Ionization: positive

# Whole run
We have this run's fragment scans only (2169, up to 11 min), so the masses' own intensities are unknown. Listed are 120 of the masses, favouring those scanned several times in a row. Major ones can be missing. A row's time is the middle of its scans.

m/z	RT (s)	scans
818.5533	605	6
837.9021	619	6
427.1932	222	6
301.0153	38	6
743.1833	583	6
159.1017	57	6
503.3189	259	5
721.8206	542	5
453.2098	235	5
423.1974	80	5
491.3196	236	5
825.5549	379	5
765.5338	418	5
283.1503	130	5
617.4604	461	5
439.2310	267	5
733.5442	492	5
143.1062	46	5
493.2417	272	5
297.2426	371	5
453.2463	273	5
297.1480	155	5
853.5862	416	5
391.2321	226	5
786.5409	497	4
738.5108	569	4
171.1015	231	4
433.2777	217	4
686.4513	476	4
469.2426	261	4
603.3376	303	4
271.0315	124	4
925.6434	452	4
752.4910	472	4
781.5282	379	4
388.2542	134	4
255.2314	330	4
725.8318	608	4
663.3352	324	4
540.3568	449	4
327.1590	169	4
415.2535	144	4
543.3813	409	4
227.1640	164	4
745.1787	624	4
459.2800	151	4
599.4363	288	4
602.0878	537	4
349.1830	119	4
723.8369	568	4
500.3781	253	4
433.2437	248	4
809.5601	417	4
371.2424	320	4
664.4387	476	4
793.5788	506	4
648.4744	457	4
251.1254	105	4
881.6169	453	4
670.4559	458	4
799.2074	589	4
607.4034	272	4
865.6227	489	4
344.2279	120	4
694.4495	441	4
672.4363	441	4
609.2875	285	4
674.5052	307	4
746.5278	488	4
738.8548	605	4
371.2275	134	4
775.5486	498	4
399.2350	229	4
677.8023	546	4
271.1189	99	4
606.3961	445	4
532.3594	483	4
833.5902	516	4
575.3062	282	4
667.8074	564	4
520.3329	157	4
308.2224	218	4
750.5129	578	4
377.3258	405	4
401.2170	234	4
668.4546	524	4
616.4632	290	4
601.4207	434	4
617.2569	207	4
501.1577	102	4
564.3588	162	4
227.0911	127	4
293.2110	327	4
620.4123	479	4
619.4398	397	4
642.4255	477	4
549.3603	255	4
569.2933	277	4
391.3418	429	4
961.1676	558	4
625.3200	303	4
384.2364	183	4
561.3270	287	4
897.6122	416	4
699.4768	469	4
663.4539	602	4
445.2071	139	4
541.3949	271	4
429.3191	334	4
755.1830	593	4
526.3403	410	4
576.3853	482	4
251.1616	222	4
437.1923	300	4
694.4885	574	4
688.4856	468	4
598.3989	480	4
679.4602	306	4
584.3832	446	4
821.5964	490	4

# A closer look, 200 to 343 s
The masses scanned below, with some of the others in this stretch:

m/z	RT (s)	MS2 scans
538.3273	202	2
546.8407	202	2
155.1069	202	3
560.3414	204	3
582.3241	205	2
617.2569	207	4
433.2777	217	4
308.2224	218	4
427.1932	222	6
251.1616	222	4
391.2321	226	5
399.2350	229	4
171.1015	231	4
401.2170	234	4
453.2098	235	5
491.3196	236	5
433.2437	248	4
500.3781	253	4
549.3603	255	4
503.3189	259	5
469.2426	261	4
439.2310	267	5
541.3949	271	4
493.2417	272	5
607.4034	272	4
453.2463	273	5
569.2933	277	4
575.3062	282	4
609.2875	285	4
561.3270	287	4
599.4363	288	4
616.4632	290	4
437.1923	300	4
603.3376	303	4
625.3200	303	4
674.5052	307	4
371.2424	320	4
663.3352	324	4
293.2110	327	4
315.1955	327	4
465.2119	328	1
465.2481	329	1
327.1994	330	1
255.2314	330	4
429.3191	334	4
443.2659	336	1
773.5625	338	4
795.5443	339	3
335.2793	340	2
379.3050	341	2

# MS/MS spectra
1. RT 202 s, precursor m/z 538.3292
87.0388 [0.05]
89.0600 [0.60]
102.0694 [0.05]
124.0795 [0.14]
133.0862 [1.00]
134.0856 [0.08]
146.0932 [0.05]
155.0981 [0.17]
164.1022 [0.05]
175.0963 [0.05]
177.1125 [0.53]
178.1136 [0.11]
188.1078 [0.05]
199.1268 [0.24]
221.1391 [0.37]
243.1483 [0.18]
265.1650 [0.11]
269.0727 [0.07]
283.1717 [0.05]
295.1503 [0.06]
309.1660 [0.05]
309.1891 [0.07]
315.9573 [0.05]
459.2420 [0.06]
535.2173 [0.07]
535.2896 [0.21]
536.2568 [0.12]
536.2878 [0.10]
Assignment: Fragments with one fitting formula: 133.0862 C6H13O3+, 89.0600 C4H9O2+. Formula: undetermined. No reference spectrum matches.

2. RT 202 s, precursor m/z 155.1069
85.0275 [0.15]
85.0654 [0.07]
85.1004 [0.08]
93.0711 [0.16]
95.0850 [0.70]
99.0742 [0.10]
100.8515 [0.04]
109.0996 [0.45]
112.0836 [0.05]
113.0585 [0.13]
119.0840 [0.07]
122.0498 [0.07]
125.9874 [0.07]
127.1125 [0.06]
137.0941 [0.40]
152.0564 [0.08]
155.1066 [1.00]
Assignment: The ion is C9H15O2+. A better scan would help confirm this.

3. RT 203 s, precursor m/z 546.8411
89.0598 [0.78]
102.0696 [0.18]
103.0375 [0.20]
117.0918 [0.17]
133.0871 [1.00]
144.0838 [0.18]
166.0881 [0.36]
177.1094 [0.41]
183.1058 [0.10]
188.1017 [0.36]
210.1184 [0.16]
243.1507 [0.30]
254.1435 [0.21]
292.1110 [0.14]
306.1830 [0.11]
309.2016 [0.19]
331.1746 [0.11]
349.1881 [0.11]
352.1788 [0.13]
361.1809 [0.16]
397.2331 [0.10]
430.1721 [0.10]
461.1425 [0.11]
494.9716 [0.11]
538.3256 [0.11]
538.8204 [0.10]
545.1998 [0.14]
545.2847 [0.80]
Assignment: Fragments with one fitting formula: 89.0598 C4H9O2+. Formula: undetermined. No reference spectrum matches.

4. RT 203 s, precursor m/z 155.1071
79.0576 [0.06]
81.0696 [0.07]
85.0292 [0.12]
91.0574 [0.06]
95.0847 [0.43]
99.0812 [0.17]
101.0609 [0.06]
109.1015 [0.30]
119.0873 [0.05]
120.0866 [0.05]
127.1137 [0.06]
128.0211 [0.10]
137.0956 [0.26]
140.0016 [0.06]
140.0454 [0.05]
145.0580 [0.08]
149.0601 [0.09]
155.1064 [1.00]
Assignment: C9H15O2+; most likely C9H14O2 as [M+H]+. No structure assigned. A better scan would help confirm this.
Peak assignments: 155.1064 = C9H15O2+ precursor; 137.0956 = C9H13O+ loss of H2O; 109.1015 = C8H13+ loss of CH2O2; 99.0812 = C6H11O+ loss of C3H4O; 95.0847 = C7H11+ loss of C2H4O2; 85.0292 = C4H5O2+ loss of C5H10; 81.0696 = C6H9+ loss of C3H6O2
Chance of each structure for C9H14O2 [M+H]+: 5-pent-1-enyloxolan-2-one, CCCC=CC1CCC(=O)O1 (13%); 5-(3-methylbut-1-enyl)oxolan-2-one, CC(C)C=CC1CCC(=O)O1 (4%); something else (83%)

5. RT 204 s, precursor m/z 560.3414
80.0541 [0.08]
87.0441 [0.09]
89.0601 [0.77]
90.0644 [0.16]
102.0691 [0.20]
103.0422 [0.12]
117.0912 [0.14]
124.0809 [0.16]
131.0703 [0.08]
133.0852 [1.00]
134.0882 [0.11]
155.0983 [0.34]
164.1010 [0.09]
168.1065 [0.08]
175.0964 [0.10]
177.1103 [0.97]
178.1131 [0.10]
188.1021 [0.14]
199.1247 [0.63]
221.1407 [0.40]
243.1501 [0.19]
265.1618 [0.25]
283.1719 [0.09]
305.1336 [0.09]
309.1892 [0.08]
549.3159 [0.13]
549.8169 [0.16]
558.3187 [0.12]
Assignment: Best ion formula, uncertain: C28H50NO10+. A better scan would help confirm this.

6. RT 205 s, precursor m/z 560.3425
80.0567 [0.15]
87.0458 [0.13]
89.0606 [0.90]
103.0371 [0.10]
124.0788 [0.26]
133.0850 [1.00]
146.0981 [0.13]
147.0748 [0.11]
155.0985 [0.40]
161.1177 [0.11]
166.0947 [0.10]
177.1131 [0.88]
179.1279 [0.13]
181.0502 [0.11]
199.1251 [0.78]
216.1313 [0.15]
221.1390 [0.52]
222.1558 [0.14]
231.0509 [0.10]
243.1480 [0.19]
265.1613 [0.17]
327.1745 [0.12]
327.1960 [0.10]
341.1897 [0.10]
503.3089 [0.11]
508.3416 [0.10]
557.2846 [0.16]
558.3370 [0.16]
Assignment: Best ion formula, uncertain: C28H50NO10+. A better scan would help confirm this.

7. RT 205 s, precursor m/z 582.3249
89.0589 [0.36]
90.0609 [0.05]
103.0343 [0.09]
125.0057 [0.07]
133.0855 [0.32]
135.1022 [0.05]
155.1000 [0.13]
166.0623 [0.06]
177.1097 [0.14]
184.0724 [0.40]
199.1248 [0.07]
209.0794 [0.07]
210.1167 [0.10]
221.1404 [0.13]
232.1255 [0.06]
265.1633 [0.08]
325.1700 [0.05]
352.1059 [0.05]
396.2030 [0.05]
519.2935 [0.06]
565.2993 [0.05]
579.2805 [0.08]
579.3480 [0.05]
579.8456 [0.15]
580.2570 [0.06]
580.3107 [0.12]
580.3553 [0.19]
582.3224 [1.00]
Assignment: Neutral losses: NH3 to 565.2993. Fragments with one fitting formula: 135.1022 C6H15O3+, 89.0589 C4H9O2+. Formula: undetermined. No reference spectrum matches.

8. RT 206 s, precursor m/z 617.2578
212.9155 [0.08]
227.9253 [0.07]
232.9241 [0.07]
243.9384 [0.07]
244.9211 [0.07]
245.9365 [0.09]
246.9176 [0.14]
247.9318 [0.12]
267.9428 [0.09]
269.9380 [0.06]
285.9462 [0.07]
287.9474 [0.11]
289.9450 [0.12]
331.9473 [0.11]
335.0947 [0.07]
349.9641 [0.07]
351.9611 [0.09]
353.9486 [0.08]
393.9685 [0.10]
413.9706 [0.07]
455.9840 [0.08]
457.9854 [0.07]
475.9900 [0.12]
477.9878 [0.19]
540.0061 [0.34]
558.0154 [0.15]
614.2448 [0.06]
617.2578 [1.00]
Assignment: Best ion formula, uncertain: C30H42NaO12+. A better scan would help confirm this. Much of the strong signal is not assigned to this ion.

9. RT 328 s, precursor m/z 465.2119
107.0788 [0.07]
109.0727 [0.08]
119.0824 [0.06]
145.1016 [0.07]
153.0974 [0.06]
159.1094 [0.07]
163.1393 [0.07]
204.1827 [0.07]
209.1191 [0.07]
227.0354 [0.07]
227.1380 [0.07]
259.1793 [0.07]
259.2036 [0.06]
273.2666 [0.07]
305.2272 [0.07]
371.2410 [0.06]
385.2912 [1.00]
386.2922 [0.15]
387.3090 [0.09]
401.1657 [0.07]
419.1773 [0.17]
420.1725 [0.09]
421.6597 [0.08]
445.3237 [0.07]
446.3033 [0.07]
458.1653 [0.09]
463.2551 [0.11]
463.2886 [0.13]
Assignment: Fragments with one fitting formula: 145.1016 C11H13+. Formula: undetermined. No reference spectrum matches.

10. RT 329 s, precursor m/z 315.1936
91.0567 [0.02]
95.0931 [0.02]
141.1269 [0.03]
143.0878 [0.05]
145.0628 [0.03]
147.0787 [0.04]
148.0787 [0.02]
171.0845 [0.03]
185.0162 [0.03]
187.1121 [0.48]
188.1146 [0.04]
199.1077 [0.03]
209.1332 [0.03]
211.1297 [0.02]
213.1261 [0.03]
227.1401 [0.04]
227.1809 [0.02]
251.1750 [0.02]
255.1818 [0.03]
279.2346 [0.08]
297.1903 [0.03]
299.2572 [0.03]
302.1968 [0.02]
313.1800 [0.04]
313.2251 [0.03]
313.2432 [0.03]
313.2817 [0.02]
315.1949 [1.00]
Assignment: [M+H]+ of C20H26O3; a weak lead is CC(C)c1ccc2c(c1)C(=O)CC1C(C)(C(=O)O)CCCC21C or something close to it. A better scan would help confirm this.
Peak assignments: 315.1949 = C20H27O3+ precursor; 209.1332 = C16H17+; 187.1121 = C13H15O+; 141.1269 = C9H17O+
Chance of each structure for C20H26O3 [M+H]+: CC(C)c1ccc2c(c1)C(=O)CC1C(C)(C(=O)O)CCCC21C (39%); CCc1c(C)ccc2c1C(=O)CC1C(C)(C(=O)O)CCCC21C (3%); something else (58%)

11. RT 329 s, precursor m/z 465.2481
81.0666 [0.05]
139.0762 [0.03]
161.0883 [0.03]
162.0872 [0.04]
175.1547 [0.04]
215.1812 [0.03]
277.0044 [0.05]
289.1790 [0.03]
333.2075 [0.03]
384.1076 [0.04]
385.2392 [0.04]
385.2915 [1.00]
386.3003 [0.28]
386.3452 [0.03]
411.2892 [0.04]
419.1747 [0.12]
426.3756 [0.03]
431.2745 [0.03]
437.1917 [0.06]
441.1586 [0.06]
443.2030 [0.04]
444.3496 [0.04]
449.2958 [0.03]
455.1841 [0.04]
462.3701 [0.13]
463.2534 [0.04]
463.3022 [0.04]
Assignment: Best ion formula, uncertain: C20H42NaO8S+. A better scan would help confirm this.
Peak assignments: 385.2915 = C20H42NaO5+ loss of SO3; 385.2392 = C19H38NaO4S+ loss of CH4O4
Chance of each structure for C20H42O8S [M+Na]+: CCCCCCCCCCCCOCCOCCOCCOCCOS(=O)(=O)O (40%); something else (60%)

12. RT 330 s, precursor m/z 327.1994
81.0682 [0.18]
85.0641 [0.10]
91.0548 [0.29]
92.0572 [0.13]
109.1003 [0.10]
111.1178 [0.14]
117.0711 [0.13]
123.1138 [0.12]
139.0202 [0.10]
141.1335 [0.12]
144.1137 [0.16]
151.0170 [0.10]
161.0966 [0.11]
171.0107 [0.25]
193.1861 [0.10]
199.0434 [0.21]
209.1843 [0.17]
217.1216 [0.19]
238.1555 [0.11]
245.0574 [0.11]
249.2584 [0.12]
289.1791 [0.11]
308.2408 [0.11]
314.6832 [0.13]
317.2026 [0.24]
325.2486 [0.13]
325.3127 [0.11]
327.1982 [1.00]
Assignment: Best ion formula, uncertain: C18H31O3S+. A better scan would help confirm this.

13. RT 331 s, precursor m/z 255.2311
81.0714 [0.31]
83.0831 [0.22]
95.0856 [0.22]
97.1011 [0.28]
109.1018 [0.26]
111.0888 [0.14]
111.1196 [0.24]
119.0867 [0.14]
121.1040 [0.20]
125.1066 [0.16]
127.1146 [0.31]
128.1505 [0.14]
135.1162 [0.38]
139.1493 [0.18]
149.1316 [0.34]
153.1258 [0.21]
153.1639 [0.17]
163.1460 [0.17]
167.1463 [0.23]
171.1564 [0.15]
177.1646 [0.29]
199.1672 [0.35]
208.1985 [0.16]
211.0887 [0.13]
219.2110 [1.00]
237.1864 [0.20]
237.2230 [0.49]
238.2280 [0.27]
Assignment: The ion is C16H31O2+.

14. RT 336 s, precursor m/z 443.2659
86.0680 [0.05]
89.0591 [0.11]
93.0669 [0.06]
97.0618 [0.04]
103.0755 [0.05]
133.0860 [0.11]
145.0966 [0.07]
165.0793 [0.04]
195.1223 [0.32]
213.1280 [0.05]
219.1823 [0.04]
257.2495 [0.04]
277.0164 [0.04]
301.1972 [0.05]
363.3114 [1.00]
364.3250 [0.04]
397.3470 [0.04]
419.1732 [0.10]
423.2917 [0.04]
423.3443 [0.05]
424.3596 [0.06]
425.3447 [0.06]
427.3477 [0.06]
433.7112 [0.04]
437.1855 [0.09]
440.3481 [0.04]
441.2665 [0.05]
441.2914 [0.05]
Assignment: Best ion formula, uncertain: C20H43O8S+. Another ion of the same compound would help confirm this.
Peak assignments: 363.3114 = C20H43O5+ loss of SO3; 213.1280 = C15H17O+; 195.1223 = C8H19O5+; 133.0860 = C6H13O3+; 103.0755 = C5H11O2+; 89.0591 = C4H9O2+

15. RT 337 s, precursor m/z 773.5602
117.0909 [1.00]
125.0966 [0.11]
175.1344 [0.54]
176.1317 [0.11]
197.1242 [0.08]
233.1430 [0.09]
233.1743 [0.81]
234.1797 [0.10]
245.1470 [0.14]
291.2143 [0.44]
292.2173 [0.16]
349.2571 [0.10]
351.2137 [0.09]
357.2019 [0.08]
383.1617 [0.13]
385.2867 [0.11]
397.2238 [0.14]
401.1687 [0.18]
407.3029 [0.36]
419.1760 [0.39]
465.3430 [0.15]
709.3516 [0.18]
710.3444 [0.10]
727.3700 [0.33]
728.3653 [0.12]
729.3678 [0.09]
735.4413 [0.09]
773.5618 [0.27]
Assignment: Best ion formula, uncertain: C39H81O14+. A better scan would help confirm this.

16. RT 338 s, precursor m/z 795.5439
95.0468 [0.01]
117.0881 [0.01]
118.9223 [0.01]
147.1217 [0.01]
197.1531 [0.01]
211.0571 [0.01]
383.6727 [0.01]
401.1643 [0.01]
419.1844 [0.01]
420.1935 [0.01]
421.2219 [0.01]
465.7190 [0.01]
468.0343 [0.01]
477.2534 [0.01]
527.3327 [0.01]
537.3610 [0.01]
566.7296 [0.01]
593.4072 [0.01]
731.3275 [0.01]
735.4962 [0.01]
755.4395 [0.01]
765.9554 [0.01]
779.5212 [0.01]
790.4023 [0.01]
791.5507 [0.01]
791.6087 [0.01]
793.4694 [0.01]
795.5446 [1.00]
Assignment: Best ion formula, uncertain: C39H80NaO14+. Another ion of the same compound would help confirm this.

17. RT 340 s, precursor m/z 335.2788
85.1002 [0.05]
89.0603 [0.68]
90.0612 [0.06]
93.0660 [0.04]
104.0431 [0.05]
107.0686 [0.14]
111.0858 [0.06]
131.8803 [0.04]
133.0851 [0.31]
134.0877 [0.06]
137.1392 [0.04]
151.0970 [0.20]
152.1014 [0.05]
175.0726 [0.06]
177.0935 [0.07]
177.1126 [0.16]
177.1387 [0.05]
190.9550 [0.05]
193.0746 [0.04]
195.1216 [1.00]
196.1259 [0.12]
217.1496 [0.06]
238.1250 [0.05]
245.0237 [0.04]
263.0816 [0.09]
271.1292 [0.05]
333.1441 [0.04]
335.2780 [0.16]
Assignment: C18H39O5+; most likely C18H38O5 as [M+H]+. No structure assigned. A better scan would help confirm this.
Peak assignments: 335.2780 = C18H39O5+ precursor; 195.1216 = C8H19O5+; 151.0970 = C6H15O4+; 85.1002 = C6H13+
Chance of each structure for C18H38O5 [M+H]+: 2-[2-[2-(2-decoxyethoxy)ethoxy]ethoxy]ethanol, CCCCCCCCCCOCCOCCOCCOCCO (28%); something else (72%)

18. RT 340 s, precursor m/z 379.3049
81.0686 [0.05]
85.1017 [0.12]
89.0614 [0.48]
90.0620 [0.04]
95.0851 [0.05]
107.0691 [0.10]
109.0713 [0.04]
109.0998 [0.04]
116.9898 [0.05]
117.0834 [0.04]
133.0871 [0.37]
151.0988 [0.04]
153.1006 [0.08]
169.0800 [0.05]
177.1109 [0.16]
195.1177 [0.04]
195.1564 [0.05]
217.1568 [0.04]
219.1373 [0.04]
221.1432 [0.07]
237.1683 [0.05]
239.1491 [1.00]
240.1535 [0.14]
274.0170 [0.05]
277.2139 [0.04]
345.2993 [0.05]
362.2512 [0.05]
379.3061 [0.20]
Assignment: Best ion formula, uncertain: C20H43O6+. A better scan would help confirm this.

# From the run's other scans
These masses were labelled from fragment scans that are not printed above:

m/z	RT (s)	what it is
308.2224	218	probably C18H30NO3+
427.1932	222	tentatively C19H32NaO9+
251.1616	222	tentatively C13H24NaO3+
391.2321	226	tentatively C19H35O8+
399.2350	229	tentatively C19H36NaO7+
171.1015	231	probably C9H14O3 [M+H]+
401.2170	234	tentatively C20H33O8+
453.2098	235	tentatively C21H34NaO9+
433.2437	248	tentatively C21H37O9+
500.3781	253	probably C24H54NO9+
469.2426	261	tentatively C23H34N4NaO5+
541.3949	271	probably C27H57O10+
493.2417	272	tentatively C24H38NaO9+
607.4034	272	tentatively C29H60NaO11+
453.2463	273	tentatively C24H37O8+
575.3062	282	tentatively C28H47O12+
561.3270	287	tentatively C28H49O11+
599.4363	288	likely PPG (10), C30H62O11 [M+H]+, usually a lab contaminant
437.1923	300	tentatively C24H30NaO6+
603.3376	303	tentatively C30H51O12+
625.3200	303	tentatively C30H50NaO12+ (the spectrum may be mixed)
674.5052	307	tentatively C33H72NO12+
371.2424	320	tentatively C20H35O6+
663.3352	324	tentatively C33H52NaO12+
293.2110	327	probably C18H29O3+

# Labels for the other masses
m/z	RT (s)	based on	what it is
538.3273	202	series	probably an ethoxylated polymer, one of a series with steps of C2H4O
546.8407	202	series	probably an ethoxylated polymer, one of a series with steps of C2H4O
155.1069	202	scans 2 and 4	probably C9H14O2 [M+H]+
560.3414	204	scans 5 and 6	tentatively C28H50NO10+, in a PEG-type series, so probably a contaminant
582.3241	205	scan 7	unassigned
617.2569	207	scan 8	tentatively C30H42NaO12+ (the spectrum may be mixed)
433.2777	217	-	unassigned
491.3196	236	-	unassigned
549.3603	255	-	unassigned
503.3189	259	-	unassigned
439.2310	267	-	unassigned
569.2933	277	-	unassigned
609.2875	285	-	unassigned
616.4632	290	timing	probably [M+NH4]+ of the molecule that gives 599.4363 (likely PPG (10)), usually a lab contaminant
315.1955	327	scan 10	tentatively CC(C)c1ccc2c(c1)C(=O)CC1C(C)(C(=O)O)CCCC21C or an isomer, C20H26O3 [M+H]+
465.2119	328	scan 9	unassigned
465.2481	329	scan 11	tentatively C20H42NaO8S+
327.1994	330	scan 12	tentatively C18H31O3S+
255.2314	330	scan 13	probably C16H31O2+
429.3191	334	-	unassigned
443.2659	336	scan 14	tentatively C20H43O8S+
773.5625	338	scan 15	tentatively C39H81O14+
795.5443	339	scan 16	tentatively C39H80NaO14+
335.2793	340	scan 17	probably C18H38O5 [M+H]+
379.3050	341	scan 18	tentatively C20H43O6+

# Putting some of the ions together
- At 288 s, 2 masses probably come from one molecule, likely PPG (10) (C30H62O11), usually a lab contaminant: 599.4363 [M+H]+ and 616.4632 [M+NH4]+.